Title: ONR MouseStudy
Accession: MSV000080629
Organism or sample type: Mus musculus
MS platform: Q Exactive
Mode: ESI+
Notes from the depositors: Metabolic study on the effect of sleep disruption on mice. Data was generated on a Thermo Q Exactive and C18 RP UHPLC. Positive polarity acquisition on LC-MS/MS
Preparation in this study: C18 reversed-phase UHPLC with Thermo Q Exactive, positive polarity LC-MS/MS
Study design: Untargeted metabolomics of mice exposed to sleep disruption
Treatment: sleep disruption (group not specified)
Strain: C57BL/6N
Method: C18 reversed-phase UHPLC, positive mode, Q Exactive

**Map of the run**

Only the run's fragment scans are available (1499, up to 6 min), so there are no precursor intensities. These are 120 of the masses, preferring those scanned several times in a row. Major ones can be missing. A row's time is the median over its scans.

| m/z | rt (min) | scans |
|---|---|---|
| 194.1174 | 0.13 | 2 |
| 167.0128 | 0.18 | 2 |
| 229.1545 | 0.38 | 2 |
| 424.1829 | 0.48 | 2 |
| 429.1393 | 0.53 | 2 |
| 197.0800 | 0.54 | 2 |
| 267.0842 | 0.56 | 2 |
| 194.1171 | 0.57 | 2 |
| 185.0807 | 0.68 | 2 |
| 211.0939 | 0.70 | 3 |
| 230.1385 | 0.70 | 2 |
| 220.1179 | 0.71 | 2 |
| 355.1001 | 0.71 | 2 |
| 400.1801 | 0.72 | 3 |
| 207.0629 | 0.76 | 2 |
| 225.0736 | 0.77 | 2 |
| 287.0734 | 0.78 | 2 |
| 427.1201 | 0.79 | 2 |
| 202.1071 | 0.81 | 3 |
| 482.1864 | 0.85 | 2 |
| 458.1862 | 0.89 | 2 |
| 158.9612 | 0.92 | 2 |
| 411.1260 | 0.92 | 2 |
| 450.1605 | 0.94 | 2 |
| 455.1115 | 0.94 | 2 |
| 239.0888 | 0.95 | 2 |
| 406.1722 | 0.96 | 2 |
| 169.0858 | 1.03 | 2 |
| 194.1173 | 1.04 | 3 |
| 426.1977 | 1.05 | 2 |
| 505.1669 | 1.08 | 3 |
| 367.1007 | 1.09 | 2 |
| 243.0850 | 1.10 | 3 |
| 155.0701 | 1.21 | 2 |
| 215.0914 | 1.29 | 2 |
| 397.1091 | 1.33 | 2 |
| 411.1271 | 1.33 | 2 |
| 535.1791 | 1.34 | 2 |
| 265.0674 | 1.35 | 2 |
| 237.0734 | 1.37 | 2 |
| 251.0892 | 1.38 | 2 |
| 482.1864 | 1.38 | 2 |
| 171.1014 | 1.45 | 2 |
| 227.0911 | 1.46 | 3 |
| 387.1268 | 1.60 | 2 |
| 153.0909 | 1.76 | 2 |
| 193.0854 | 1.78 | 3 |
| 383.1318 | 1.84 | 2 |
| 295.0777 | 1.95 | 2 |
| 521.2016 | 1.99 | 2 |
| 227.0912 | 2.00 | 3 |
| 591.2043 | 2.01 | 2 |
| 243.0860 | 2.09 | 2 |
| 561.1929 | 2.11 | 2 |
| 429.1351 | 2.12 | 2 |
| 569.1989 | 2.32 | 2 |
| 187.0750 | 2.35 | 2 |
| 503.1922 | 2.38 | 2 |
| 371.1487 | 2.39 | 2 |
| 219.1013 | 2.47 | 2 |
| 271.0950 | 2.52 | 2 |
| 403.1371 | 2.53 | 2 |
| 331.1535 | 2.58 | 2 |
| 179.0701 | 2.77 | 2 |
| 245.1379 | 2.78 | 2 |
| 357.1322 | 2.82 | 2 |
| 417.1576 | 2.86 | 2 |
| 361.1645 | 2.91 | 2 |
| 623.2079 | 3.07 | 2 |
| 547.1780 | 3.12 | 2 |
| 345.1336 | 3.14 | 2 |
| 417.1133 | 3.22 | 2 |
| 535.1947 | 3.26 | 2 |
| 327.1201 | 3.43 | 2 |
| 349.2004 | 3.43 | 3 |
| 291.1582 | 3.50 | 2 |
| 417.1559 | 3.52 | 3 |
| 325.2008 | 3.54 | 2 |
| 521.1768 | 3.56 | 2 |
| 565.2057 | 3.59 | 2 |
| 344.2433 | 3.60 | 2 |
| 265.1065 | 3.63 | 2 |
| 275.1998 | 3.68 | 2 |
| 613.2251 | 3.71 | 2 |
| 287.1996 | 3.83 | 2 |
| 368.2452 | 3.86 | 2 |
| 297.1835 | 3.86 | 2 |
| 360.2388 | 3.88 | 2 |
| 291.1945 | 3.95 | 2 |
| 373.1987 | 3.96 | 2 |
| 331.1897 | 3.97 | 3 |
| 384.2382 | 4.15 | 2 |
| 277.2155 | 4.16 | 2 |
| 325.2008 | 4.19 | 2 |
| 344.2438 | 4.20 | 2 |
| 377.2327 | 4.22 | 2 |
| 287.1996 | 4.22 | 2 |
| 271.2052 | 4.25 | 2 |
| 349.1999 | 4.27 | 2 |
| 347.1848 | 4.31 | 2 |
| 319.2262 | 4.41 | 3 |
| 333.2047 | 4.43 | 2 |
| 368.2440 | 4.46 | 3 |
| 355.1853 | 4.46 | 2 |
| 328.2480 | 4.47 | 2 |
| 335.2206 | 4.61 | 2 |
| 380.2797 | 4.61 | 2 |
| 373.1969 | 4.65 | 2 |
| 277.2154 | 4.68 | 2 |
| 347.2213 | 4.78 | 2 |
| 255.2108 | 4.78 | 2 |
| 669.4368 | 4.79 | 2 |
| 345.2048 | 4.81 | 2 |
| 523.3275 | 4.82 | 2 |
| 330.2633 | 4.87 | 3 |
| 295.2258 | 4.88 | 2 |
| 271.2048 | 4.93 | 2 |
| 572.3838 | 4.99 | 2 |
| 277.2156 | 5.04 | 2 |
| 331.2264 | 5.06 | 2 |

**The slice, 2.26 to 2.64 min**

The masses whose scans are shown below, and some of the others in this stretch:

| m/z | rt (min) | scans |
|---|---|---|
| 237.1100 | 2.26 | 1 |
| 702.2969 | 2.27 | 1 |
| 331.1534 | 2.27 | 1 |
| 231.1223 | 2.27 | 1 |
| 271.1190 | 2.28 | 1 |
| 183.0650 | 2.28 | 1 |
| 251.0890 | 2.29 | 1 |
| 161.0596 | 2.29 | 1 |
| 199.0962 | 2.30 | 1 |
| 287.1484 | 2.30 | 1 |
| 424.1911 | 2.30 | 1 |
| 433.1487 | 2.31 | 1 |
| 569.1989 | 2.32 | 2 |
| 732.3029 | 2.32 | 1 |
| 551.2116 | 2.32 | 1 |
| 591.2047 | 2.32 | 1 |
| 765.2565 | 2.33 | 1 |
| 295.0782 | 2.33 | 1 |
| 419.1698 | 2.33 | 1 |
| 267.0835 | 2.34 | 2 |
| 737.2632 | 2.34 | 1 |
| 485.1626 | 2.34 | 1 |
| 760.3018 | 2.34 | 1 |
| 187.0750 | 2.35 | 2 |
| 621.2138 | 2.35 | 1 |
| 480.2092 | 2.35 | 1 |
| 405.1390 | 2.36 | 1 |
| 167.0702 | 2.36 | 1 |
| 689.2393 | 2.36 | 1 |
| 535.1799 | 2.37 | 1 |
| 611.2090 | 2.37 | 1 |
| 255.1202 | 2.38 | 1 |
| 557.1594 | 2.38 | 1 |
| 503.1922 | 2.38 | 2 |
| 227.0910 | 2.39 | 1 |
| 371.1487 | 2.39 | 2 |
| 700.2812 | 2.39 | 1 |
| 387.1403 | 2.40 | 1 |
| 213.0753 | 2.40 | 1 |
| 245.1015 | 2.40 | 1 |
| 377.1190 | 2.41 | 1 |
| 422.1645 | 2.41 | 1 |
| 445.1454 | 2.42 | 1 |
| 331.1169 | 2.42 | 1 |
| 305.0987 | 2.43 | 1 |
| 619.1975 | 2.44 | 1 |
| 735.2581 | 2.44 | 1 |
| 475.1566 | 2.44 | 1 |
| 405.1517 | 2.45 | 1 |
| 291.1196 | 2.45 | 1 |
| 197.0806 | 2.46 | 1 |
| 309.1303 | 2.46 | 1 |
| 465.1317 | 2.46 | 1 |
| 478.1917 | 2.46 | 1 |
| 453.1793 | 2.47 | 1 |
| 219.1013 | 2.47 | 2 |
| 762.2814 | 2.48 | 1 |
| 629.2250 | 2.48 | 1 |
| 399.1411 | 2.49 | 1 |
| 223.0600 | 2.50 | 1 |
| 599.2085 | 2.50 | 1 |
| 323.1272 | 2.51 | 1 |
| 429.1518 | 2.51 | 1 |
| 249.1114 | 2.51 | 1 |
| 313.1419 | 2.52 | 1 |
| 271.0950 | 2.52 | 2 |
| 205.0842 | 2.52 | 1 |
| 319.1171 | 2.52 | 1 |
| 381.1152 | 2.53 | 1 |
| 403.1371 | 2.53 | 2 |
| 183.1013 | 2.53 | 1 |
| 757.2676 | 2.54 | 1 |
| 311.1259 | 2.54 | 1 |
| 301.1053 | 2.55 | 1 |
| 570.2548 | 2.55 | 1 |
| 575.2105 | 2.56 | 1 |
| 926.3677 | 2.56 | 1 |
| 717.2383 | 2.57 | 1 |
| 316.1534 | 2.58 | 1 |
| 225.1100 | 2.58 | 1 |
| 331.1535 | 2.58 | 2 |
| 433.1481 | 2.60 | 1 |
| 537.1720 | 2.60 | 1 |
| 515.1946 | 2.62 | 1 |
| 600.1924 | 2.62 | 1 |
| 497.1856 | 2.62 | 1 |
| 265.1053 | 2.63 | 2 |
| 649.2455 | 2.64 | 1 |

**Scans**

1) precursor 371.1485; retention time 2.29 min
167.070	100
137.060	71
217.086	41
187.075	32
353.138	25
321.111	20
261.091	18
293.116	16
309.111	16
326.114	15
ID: Composition C21H23O6+; not identified further. Estimated probability 1.00.
Peaks: 353.138 C21H21O5+ (H2O lost); 326.114 C19H18O5+•; 321.111 C20H17O4+; 309.111 C19H17O4+ (C2H6O2 lost); 293.116 C19H17O3+ (C2H6O3 lost); 261.091 C18H13O2+; 217.086 C13H13O3+ (C8H10O3 lost); 187.075 C12H11O2+ (C9H12O4 lost); 167.070 C9H11O3+

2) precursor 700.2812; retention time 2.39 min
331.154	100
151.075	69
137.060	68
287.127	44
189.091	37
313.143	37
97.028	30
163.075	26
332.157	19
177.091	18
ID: Ion C32H46NO16+, likely [M+NH4]+ of C32H42O16; structure open. Estimated probability 0.79.
Peaks: 331.154 C19H23O5+; 313.143 C19H21O4+; 287.127 C17H19O4+; 189.091 C12H13O2+; 177.091 C11H13O2+; 163.075 C10H11O2+; 151.075 C9H11O2+; 97.028 C5H5O2+

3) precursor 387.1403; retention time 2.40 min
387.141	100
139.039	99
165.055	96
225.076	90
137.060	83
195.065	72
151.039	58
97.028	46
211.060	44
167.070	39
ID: Ion formula probably C19H24NaO7+. Another ion of the same compound would help confirm this. Estimated probability 0.56.
Peaks: 387.141 C19H24NaO7+ (precursor); 225.076 C11H13O5+ (C8H11NaO2 lost); 211.060 C10H11O5+ (C9H13NaO2 lost); 195.065 C10H11O4+ (C9H13NaO3 lost); 167.070 C9H11O3+; 165.055 C9H9O3+; 151.039 C8H7O3+; 139.039 C7H7O3+; 97.028 C5H5O2+

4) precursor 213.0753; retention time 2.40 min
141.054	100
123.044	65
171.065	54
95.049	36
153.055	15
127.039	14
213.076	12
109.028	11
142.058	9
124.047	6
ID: Composition C10H13O5+; not identified further. Estimated probability 0.99.
Peaks: 213.076 C10H13O5+ (precursor); 171.065 C8H11O4+ (C2H2O lost); 153.055 C8H9O3+ (C2H4O2 lost); 141.054 C7H9O3+ (C3H4O2 lost); 127.039 C6H7O3+ (C4H6O2 lost); 123.044 C7H7O2+ (C3H6O3 lost); 109.028 C6H5O2+ (C4H8O3 lost); 95.049 C6H7O+ (C4H6O4 lost)

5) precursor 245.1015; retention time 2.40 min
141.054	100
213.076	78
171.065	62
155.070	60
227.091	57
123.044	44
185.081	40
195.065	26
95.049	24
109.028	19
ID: Composition C11H17O6+; not identified further. Estimated probability 0.96.
Peaks: 227.091 C11H15O5+ (H2O lost); 213.076 C10H13O5+ (CH4O lost); 195.065 C10H11O4+; 185.081 C9H13O4+ (C2H4O2 lost); 171.065 C8H11O4+ (C3H6O2 lost); 155.070 C8H11O3+ (C3H6O3 lost); 141.054 C7H9O3+ (C4H8O3 lost); 123.044 C7H7O2+ (C4H10O4 lost); 109.028 C6H5O2+ (C5H12O4 lost); 95.049 C6H7O+ (C5H10O5 lost)

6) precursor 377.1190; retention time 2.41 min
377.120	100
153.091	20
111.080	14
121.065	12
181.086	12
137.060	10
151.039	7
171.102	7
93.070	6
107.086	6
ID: Formula candidates: C14H21N2O10+ 0.69; C15H25N2O5S2+ 0.12. If right, neutral C14H20N2O10, [M+H]+. If C14H21N2O10+: peaks explained: 181.086 C10H13O3+, 171.102 C9H15O3+, 153.091 C9H13O2+, 151.039 C8H7O3+, 111.080 C7H11O+, 107.086 C8H11+, 93.070 C7H9+.

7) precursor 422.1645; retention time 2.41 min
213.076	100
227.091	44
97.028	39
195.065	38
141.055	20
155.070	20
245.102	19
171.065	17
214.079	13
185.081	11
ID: Ion formula probably C17H28NO11+. Estimated probability 0.69.
Possible structures for C17H24O11 [M+NH4]+ (probability): COC(=O)C1=COC(OC2OC(CO)C(O)C(O)C2O)C(C2CO2)C1CC=O: 0.06; COC(=O)C1=COC(OC2OC(CO)C(=O)C(O)C2O)C2C(C)C(O)C(O)C12 (in silico): 0.04; none of these: 0.90
Peaks: 245.102 C11H17O6+ (C6H11NO5 lost); 227.091 C11H15O5+ (C6H13NO6 lost); 213.076 C10H13O5+; 195.065 C10H11O4+; 185.081 C9H13O4+; 171.065 C8H11O4+; 155.070 C8H11O3+; 141.055 C7H9O3+; 97.028 C5H5O2+

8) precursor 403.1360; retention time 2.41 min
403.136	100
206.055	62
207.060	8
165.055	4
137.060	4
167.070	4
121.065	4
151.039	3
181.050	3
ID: Tentatively COc1cc(C(O)C(CO)Oc2c(OC)cc(CO)cc2OC)ccc1O or a related isomer (C19H24O8, [M+Na]+). Estimated probability 0.52. Likely class: Dibenzylbutane lignans.
Possible structures for C19H24O8 [M+Na]+ (probability): COc1cc(C(O)C(CO)Oc2c(OC)cc(CO)cc2OC)ccc1O: 0.39; none of these: 0.61
Peaks: 403.136 C19H24NaO8+ (precursor); 206.055 C9H11NaO4+•; 181.050 C9H9O4+; 167.070 C9H11O3+; 165.055 C9H9O3+; 151.039 C8H7O3+

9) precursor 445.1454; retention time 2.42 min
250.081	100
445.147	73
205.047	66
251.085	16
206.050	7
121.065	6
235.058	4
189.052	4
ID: Ion C21H26NaO9+, likely [M+Na]+ of C21H26O9; structure open. Estimated probability 0.91.
Possible structures for C21H26O9 [M+Na]+ (probability): COc1cc(C(=O)C(CO)Oc2c(OC)cc(CC(O)CO)cc2OC)ccc1O (in silico): 0.11; COc1cc(C(=O)C(CO)Oc2c(OC)cc(C(O)CCO)cc2OC)ccc1O (in silico): 0.05; none of these: 0.84
Peaks: 445.147 C21H26NaO9+ (precursor); 250.081 C11H15NaO5+•; 235.058 C10H12NaO5+; 205.047 C9H10NaO4+; 189.052 C9H10NaO3+

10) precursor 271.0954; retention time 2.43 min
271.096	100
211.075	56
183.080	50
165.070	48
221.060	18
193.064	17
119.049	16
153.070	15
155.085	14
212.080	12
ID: Tentatively COc1cc(C=Cc2ccc(O)c(C=O)c2)ccc1O or a related isomer (C16H14O4, [M+H]+). Estimated probability 0.50. Likely class: Stilbenes.
Possible structures for C16H14O4 [M+H]+ (probability): COc1cc(C=Cc2ccc(O)c(C=O)c2)ccc1O: 0.12; COc1cc(C=Cc2ccc(O)cc2)cc(C=O)c1O (in silico): 0.05; none of these: 0.83
Peaks: 271.096 C16H15O4+ (precursor); 221.060 C15H9O2+; 211.075 C14H11O2+ (C2H4O2 lost); 193.064 C14H9O+ (C2H6O3 lost); 183.080 C13H11O+ (C3H4O3 lost); 165.070 C13H9+ (C3H6O4 lost); 155.085 C12H11+ (C4H4O4 lost); 153.070 C12H9+ (C4H6O4 lost); 119.049 C8H7O+ (C8H8O3 lost)

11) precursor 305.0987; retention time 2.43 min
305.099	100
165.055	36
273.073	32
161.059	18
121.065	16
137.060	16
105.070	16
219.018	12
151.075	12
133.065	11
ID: Ion formula probably C14H18NaO6+. Estimated probability 0.83.
Peaks: 305.099 C14H18NaO6+ (precursor); 273.073 C13H14NaO5+ (CH4O lost); 165.055 C9H9O3+ (C5H9NaO3 lost); 161.059 C10H9O2+ (C4H9NaO4 lost); 151.075 C9H11O2+ (C5H7NaO4 lost); 133.065 C9H9O+ (C5H9NaO5 lost); 105.070 C8H9+

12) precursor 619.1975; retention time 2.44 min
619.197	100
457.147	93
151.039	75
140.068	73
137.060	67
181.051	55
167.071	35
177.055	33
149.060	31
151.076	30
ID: Ion formula probably C28H36NaO14+. A better scan would help confirm this. Estimated probability 0.78.
Peaks: 619.197 C28H36NaO14+ (precursor); 457.147 C22H26NaO9+ (C6H10O5 lost); 177.055 C10H9O3+; 167.071 C9H11O3+; 151.076 C9H11O2+; 151.039 C8H7O3+; 149.060 C9H9O2+

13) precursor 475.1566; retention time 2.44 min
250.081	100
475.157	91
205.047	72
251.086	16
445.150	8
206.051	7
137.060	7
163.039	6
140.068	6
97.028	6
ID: Ion C22H28NaO10+, likely [M+Na]+ of C22H28O10; structure open. Estimated probability 0.90.
Peaks: 475.157 C22H28NaO10+ (precursor); 250.081 C11H15NaO5+•; 205.047 C9H10NaO4+; 163.039 C9H7O3+; 97.028 C5H5O2+

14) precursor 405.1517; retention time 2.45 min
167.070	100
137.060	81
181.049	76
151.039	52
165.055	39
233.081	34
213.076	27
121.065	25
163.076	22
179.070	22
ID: Ion formula probably C19H26NaO8+. Estimated probability 0.57.
Peaks: 233.081 C13H13O4+ (C6H13NaO4 lost); 213.076 C10H13O5+ (C9H13NaO3 lost); 181.049 C9H9O4+; 179.070 C10H11O3+; 167.070 C9H11O3+; 165.055 C9H9O3+; 163.076 C10H11O2+; 151.039 C8H7O3+

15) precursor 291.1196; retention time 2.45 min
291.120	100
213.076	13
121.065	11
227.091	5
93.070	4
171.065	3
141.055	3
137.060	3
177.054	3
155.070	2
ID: Ion formula probably C14H20NaO5+. Estimated probability 0.59.
Peaks: 291.120 C14H20NaO5+ (precursor); 227.091 C11H15O5+ (C3H5Na lost); 213.076 C10H13O5+ (C4H7Na lost); 177.054 C10H9O3+; 171.065 C8H11O4+ (C6H9NaO lost); 155.070 C8H11O3+ (C6H9NaO2 lost); 141.055 C7H9O3+ (C7H11NaO2 lost); 93.070 C7H9+ (C7H11NaO5 lost)

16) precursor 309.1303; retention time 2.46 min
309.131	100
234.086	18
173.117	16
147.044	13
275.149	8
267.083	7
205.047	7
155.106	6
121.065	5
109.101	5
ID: Ion C14H22NaO6+, likely [M+Na]+ of C14H22O6; structure open. Estimated probability 0.95.
Peaks: 309.131 C14H22NaO6+ (precursor); 267.083 C11H16NaO6+ (C3H6 lost); 234.086 C11H15NaO4+•; 205.047 C9H10NaO4+ (C5H12O2 lost); 173.117 C9H17O3+ (C5H5NaO3 lost); 155.106 C9H15O2+ (C5H7NaO4 lost); 147.044 C9H7O2+; 109.101 C8H13+

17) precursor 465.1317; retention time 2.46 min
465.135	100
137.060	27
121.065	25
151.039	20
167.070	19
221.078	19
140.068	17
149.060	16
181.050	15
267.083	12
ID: Unknown.

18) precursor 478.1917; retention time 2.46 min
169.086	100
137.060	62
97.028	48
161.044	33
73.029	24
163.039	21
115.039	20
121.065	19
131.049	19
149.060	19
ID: Ion C20H32NO12+, likely [M+NH4]+ of C20H28O12; structure open. Estimated probability 0.79.
Possible structures for C20H28O12 [M+NH4]+ (probability): CC(=O)c1ccc(OC2OC(COC3OC(CO)C(O)C(O)C3O)C(O)C(O)C2O)cc1: 0.10; Paeonolide, COc1ccc(C(C)=O)c(OC2OC(COC3OCC(O)C(O)C3O)C(O)C(O)C2O)c1: 0.05; none of these: 0.85
Peaks: 169.086 C9H13O3+; 163.039 C9H7O3+; 161.044 C6H9O5+; 149.060 C9H9O2+; 131.049 C9H7O+; 115.039 C5H7O3+; 97.028 C5H5O2+; 73.029 C3H5O2+

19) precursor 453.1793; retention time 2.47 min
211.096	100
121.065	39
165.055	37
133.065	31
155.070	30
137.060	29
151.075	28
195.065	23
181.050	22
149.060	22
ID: Small ions: 155.070 C8H11O3+. Formula candidates: C20H29N4O6S+ 0.22; C19H33O10S+ 0.11.

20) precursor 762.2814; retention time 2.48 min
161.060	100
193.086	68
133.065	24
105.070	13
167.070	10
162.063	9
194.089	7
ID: Ion formula probably C33H48NO19+. Estimated probability 0.81.
Peaks: 193.086 C11H13O3+; 167.070 C9H11O3+; 161.060 C10H9O2+; 133.065 C9H9O+; 105.070 C8H9+

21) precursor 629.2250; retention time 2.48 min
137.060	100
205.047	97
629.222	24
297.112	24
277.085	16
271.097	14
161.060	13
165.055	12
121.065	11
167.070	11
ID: No confident match or formula.

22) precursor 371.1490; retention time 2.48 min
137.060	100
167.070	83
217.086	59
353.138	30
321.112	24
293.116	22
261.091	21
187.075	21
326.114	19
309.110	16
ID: Likely Medioresil, COc1cc(C2OCC3C(c4cc(OC)c(O)c(OC)c4)OCC23)ccc1O or a close isomer (C21H24O7, [M+H-H2O]+). Estimated probability 0.83.
Possible structures for C21H24O7 [M+H-H2O]+ (probability): Medioresil, COc1cc(C2OCC3C(c4cc(OC)c(O)c(OC)c4)OCC23)ccc1O: 0.29; none of these: 0.71
Peaks: 353.138 C21H21O5+ (H2O lost); 326.114 C19H18O5+•; 321.112 C20H17O4+; 293.116 C19H17O3+ (C2H6O3 lost); 261.091 C18H13O2+; 217.086 C13H13O3+ (C8H10O3 lost); 187.075 C12H11O2+ (C9H12O4 lost); 167.070 C9H11O3+

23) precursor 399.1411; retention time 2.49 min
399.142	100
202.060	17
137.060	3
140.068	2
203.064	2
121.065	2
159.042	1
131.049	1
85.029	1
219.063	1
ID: Ion C20H24NaO7+, likely [M+Na]+ of C20H24O7; structure open. Estimated probability 0.92.
Possible structures for C20H24O7 [M+Na]+ (probability): COc1cc(C(O)C(CO)Oc2ccc(C=CCO)cc2OC)ccc1O: 0.19; none of these: 0.81
Peaks: 399.142 C20H24NaO7+ (precursor); 219.063 C10H12NaO4+ (C10H12O3 lost); 202.060 C10H11NaO3+•; 159.042 C8H8NaO2+; 131.049 C9H7O+; 85.029 C4H5O2+

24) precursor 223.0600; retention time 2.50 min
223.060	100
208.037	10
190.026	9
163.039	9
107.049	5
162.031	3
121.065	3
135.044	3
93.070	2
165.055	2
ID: Composition C11H11O5+; not identified further. Estimated probability 1.00.
Peaks: 223.060 C11H11O5+ (precursor); 208.037 C10H8O5+•; 190.026 C10H6O4+•; 165.055 C9H9O3+ (C2H2O2 lost); 163.039 C9H7O3+ (C2H4O2 lost); 162.031 C9H6O3+•; 135.044 C8H7O2+ (C3H4O3 lost); 107.049 C7H7O+ (C4H4O4 lost); 93.070 C7H9+ (C4H2O5 lost)

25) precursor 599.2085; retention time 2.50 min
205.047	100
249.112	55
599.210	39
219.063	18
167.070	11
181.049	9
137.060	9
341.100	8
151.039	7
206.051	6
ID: Composition C29H36NaO12+; not identified further. Estimated probability 0.95.
Peaks: 599.210 C29H36NaO12+ (precursor); 341.100 C17H18NaO6+; 249.112 C14H17O4+; 219.063 C10H12NaO4+; 205.047 C9H10NaO4+; 181.049 C9H9O4+; 167.070 C9H11O3+; 151.039 C8H7O3+

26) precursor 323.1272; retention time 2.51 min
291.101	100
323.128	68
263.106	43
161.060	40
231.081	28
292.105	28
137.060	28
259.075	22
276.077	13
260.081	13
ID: Composition C20H19O4+; not identified further. Estimated probability 1.00.
Peaks: 323.128 C20H19O4+ (precursor); 291.101 C19H15O3+ (CH4O lost); 276.077 C18H12O3+•; 263.106 C18H15O2+ (C2H4O2 lost); 259.075 C18H11O2+; 231.081 C17H11O+ (C3H8O3 lost); 161.060 C10H9O2+ (C10H10O2 lost)

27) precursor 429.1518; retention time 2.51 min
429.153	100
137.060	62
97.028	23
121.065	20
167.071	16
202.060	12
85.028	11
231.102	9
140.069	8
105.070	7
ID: Ion C21H26NaO8+, likely [M+Na]+ of C21H26O8; structure open. Estimated probability 0.94.
Peaks: 429.153 C21H26NaO8+ (precursor); 231.102 C14H15O3+ (C7H11NaO5 lost); 202.060 C10H11NaO3+•; 167.071 C9H11O3+; 105.070 C8H9+; 97.028 C5H5O2+; 85.028 C4H5O2+

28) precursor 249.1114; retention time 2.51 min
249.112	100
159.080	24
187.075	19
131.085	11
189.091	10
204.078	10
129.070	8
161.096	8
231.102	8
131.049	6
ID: Composition C14H17O4+; not identified further. Estimated probability 1.00.
Peaks: 249.112 C14H17O4+ (precursor); 231.102 C14H15O3+ (H2O lost); 204.078 C12H12O3+•; 189.091 C12H13O2+ (C2H4O2 lost); 187.075 C12H11O2+ (C2H6O2 lost); 161.096 C11H13O+ (C3H4O3 lost); 159.080 C11H11O+ (C3H6O3 lost); 131.085 C10H11+ (C4H6O4 lost); 131.049 C9H7O+ (C5H10O3 lost); 129.070 C10H9+ (C4H8O4 lost)

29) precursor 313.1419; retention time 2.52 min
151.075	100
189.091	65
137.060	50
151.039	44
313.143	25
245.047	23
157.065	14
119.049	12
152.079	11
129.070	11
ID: Ion formula probably C19H21O4+. Estimated probability 0.63.
Peaks: 313.143 C19H21O4+ (precursor); 189.091 C12H13O2+ (C7H8O2 lost); 157.065 C11H9O+ (C8H12O3 lost); 151.075 C9H11O2+ (C10H10O2 lost); 151.039 C8H7O3+ (C11H14O lost); 129.070 C10H9+ (C9H12O4 lost); 119.049 C8H7O+ (C11H14O3 lost)

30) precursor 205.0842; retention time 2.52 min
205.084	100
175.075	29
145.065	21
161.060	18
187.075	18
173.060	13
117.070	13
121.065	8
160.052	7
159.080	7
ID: Small ions: 117.070 C9H9+.

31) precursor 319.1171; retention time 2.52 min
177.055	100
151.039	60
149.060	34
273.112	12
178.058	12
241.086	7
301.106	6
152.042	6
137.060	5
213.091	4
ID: Ion C17H19O6+, likely [M+H]+ of C17H18O6; structure open. Estimated probability 0.99.
Possible structures for C17H18O6 [M+H]+ (probability): COc1cc(C(=O)C(CO)c2ccc(O)c(OC)c2)ccc1O: 0.41; Erone, COc1cc(C(=O)C(CO)Oc2ccccc2OC)ccc1O: 0.18; COc1ccc(C(=O)C(O)Cc2ccc(O)c(OC)c2)c(O)c1: 0.07; COc1ccc(O)c(C(=O)C(CO)c2ccc(OC)c(O)c2)c1: 0.04; none of these: 0.30
Peaks: 301.106 C17H17O5+ (H2O lost); 273.112 C16H17O4+ (CH2O2 lost); 241.086 C15H13O3+ (C2H6O3 lost); 213.091 C14H13O2+ (C3H6O4 lost); 177.055 C10H9O3+ (C7H10O3 lost); 151.039 C8H7O3+ (C9H12O3 lost); 149.060 C9H9O2+ (C8H10O4 lost)

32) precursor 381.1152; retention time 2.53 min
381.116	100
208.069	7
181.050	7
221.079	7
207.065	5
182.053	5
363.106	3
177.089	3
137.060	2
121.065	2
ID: Ion C16H22NaO9+, likely [M+Na]+ of C16H22O9; structure open. Estimated probability 0.83.
Peaks: 381.116 C16H22NaO9+ (precursor); 363.106 C16H20NaO8+ (H2O lost); 221.079 C10H14NaO4+ (C6H8O5 lost); 207.065 C11H11O4+ (C5H11NaO5 lost); 181.050 C9H9O4+; 177.089 C9H14NaO2+

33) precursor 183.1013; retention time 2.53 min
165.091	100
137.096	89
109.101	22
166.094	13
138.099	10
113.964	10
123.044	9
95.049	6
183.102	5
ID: Composition C10H15O3+; not identified further. Possibly formed in the source. Estimated probability 1.00.
Peaks: 183.102 C10H15O3+ (precursor); 165.091 C10H13O2+ (H2O lost); 137.096 C9H13O+ (CH2O2 lost); 123.044 C7H7O2+ (C3H8O lost); 109.101 C8H13+ (C2H2O3 lost); 95.049 C6H7O+ (C4H8O2 lost)

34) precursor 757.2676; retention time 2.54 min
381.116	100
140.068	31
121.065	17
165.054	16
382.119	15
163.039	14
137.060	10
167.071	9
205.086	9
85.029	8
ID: Ion formula probably C38H45O16+. Another ion of the same compound would help confirm this.

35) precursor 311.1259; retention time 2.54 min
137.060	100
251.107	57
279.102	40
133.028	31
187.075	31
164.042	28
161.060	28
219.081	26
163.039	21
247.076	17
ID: Composition C19H19O4+; not identified further. Estimated probability 0.99.
Possible structures for C19H20O5 [M+H-H2O]+ (probability): COc1cc(C2COc3c(OC)cc(C=CCO)cc32)ccc1O: 0.08; COc1cc(C2Oc3ccc(C=CCO)cc3C2OC)ccc1O: 0.03; none of these: 0.89
Peaks: 279.102 C18H15O3+ (CH4O lost); 251.107 C17H15O2+ (C2H4O2 lost); 247.076 C17H11O2+; 219.081 C16H11O+ (C3H8O3 lost); 187.075 C12H11O2+ (C7H8O2 lost); 163.039 C9H7O3+ (C10H12O lost); 161.060 C10H9O2+ (C9H10O2 lost); 133.028 C8H5O2+ (C11H14O2 lost)

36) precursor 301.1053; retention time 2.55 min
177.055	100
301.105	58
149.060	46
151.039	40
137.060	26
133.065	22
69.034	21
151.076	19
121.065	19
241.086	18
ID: Small ions: 69.034 C4H5O+. Formula candidates: C17H17O5+ 0.43.

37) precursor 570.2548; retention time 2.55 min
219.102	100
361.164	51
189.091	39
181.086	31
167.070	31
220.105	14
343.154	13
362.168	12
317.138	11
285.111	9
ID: Ion C27H40NO12+, likely [M+NH4]+ of C27H36O12; structure open. Estimated probability 0.93.
Peaks: 361.164 C20H25O6+; 343.154 C20H23O5+; 317.138 C18H21O5+; 285.111 C17H17O4+; 219.102 C13H15O3+; 189.091 C12H13O2+; 181.086 C10H13O3+; 167.070 C9H11O3+

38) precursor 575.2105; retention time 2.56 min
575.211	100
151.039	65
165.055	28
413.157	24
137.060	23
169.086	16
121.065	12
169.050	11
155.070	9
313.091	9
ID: Appears at about the same time as scan 37, and together they fit one molecule, C27H36O12, as [M+NH4]+ there and [M+Na]+ here. So this ion is probably C27H36NaO12+.
Peaks: 575.211 C27H36NaO12+ (precursor); 413.157 C21H26NaO7+ (C6H10O5 lost); 169.086 C9H13O3+; 169.050 C8H9O4+; 165.055 C9H9O3+; 155.070 C8H11O3+; 151.039 C8H7O3+

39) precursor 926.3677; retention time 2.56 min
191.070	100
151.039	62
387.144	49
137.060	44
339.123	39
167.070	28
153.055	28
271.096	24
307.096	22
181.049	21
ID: Ion C43H60NO21+, likely [M+NH4]+ of C43H56O21; structure open. Estimated probability 0.95.
Peaks: 387.144 C21H23O7+; 339.123 C20H19O5+; 307.096 C19H15O4+; 271.096 C16H15O4+; 191.070 C11H11O3+; 181.049 C9H9O4+; 167.070 C9H11O3+; 153.055 C8H9O3+; 151.039 C8H7O3+

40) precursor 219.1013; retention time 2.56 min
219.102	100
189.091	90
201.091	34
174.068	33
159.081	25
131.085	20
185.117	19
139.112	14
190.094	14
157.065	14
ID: Composition C13H15O3+; not identified further. Estimated probability 1.00.
Peaks: 219.102 C13H15O3+ (precursor); 201.091 C13H13O2+ (H2O lost); 189.091 C12H13O2+ (CH2O lost); 174.068 C11H10O2+•; 159.081 C11H11O+ (C2H4O2 lost); 157.065 C11H9O+ (C2H6O2 lost); 131.085 C10H11+ (C3H4O3 lost)

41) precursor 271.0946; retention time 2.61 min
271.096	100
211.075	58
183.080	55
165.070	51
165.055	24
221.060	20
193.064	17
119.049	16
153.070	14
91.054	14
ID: Composition C16H15O4+; not identified further. Estimated probability 1.00. Likely class: Stilbenes. Possibly formed in the source.
Peaks: 271.096 C16H15O4+ (precursor); 221.060 C15H9O2+; 211.075 C14H11O2+ (C2H4O2 lost); 193.064 C14H9O+ (C2H6O3 lost); 183.080 C13H11O+ (C3H4O3 lost); 165.070 C13H9+ (C3H6O4 lost); 165.055 C9H9O3+ (C7H6O lost); 153.070 C12H9+ (C4H6O4 lost); 119.049 C8H7O+ (C8H8O3 lost); 91.054 C7H7+ (C9H8O4 lost)

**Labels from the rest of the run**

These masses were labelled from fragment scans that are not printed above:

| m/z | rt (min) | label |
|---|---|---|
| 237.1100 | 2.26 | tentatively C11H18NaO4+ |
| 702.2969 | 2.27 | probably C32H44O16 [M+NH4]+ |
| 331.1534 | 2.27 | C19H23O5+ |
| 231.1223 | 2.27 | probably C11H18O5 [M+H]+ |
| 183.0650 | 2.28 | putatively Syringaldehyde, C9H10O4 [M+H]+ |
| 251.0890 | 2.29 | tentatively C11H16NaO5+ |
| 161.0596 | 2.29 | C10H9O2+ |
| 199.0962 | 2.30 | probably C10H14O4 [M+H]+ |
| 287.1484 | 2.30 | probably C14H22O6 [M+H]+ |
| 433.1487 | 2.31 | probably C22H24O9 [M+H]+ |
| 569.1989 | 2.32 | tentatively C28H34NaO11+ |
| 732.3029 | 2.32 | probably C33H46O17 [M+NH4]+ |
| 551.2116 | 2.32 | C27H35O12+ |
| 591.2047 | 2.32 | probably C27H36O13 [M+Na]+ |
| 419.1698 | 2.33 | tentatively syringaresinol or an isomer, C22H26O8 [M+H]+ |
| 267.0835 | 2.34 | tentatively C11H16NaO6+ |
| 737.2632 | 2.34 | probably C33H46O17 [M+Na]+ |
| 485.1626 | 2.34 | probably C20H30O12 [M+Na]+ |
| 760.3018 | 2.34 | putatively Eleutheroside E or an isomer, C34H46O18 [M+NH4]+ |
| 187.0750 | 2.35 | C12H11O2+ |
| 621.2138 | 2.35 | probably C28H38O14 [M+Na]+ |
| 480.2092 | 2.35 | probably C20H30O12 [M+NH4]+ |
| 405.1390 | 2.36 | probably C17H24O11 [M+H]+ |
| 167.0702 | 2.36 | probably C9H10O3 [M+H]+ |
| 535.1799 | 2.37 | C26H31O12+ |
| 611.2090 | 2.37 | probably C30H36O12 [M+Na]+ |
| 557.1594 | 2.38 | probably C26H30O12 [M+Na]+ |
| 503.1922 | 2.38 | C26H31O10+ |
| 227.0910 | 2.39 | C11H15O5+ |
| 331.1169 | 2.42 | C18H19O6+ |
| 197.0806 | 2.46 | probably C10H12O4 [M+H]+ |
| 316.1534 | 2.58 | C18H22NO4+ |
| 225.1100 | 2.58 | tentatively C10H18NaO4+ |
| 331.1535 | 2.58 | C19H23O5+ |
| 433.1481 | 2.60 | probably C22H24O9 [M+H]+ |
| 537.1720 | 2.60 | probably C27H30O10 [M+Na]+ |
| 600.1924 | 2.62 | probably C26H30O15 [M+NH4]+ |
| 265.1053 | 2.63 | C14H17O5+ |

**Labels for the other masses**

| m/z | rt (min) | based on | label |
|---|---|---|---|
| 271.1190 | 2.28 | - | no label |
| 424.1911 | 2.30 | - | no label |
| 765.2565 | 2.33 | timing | probably [M+Na]+ of the molecule that gives 760.3018 (putatively Eleutheroside E or an isomer) |
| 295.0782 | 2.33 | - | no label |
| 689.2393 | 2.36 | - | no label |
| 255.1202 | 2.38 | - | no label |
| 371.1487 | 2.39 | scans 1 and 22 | likely Medioresil or an isomer, C21H24O7 [M+H-H2O]+ |
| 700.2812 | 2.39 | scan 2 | probably C32H42O16 [M+NH4]+ |
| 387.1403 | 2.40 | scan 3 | tentatively C19H24NaO7+ |
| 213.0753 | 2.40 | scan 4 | C10H13O5+ |
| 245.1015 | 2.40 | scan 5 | C11H17O6+ |
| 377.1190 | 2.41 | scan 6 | no label |
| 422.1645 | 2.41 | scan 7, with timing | probably [M+NH4]+ of the molecule that gives 405.1390 (C17H24O11) |
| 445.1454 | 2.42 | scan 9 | probably C21H26O9 [M+Na]+ |
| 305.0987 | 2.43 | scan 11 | tentatively C14H18NaO6+ |
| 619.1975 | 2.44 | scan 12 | tentatively C28H36NaO14+ |
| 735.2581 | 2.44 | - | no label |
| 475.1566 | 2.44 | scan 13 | probably C22H28O10 [M+Na]+ |
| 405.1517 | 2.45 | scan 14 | tentatively C19H26NaO8+ |
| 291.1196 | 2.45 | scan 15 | tentatively C14H20NaO5+ |
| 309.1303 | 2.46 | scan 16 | probably C14H22O6 [M+Na]+ |
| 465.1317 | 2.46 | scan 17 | no label |
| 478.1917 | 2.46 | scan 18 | probably C20H28O12 [M+NH4]+ |
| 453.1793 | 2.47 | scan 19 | no label |
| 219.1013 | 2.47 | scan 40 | C13H15O3+ |
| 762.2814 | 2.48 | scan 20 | tentatively C33H48NO19+ |
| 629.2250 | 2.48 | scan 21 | no label |
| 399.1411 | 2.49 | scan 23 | probably C20H24O7 [M+Na]+ |
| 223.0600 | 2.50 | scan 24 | C11H11O5+ |
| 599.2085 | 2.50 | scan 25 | C29H36NaO12+ |
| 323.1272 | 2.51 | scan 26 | C20H19O4+ |
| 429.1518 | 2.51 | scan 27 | probably C21H26O8 [M+Na]+ |
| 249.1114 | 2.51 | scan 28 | C14H17O4+ |
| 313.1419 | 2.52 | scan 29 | tentatively C19H21O4+ |
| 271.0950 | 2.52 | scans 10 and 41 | tentatively COc1cc(C=Cc2ccc(O)c(C=O)c2)ccc1O or an isomer, C16H14O4 [M+H]+ |
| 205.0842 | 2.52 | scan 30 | no label |
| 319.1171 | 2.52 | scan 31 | probably C17H18O6 [M+H]+ |
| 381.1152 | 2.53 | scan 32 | probably C16H22O9 [M+Na]+ |
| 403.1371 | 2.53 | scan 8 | tentatively COc1cc(C(O)C(CO)Oc2c(OC)cc(CO)cc2OC)ccc1O or an isomer, C19H24O8 [M+Na]+ |
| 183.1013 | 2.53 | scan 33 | C10H15O3+ |
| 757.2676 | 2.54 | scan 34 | tentatively C38H45O16+ |
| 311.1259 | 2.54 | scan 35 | C19H19O4+ |
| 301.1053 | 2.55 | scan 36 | no label |
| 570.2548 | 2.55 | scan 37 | probably C27H36O12 [M+NH4]+ |
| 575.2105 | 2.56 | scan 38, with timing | probably [M+Na]+ of the molecule that gives 570.2548 (C27H36O12) |
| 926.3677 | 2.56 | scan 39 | probably C43H56O21 [M+NH4]+ |
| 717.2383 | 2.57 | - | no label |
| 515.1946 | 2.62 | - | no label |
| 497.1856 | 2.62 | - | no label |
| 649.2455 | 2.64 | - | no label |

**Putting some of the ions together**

- At 2.34 min, 2 masses probably come from one molecule, putatively Eleutheroside E or an isomer (C34H46O18): 760.3018 [M+NH4]+ and 765.2565 [M+Na]+.
- At 2.36 min, 2 masses probably come from one molecule, C17H24O11: 405.1390 [M+H]+ and 422.1645 [M+NH4]+.
- At 2.55 min, 2 masses probably come from one molecule, C27H36O12: 570.2548 [M+NH4]+ and 575.2105 [M+Na]+.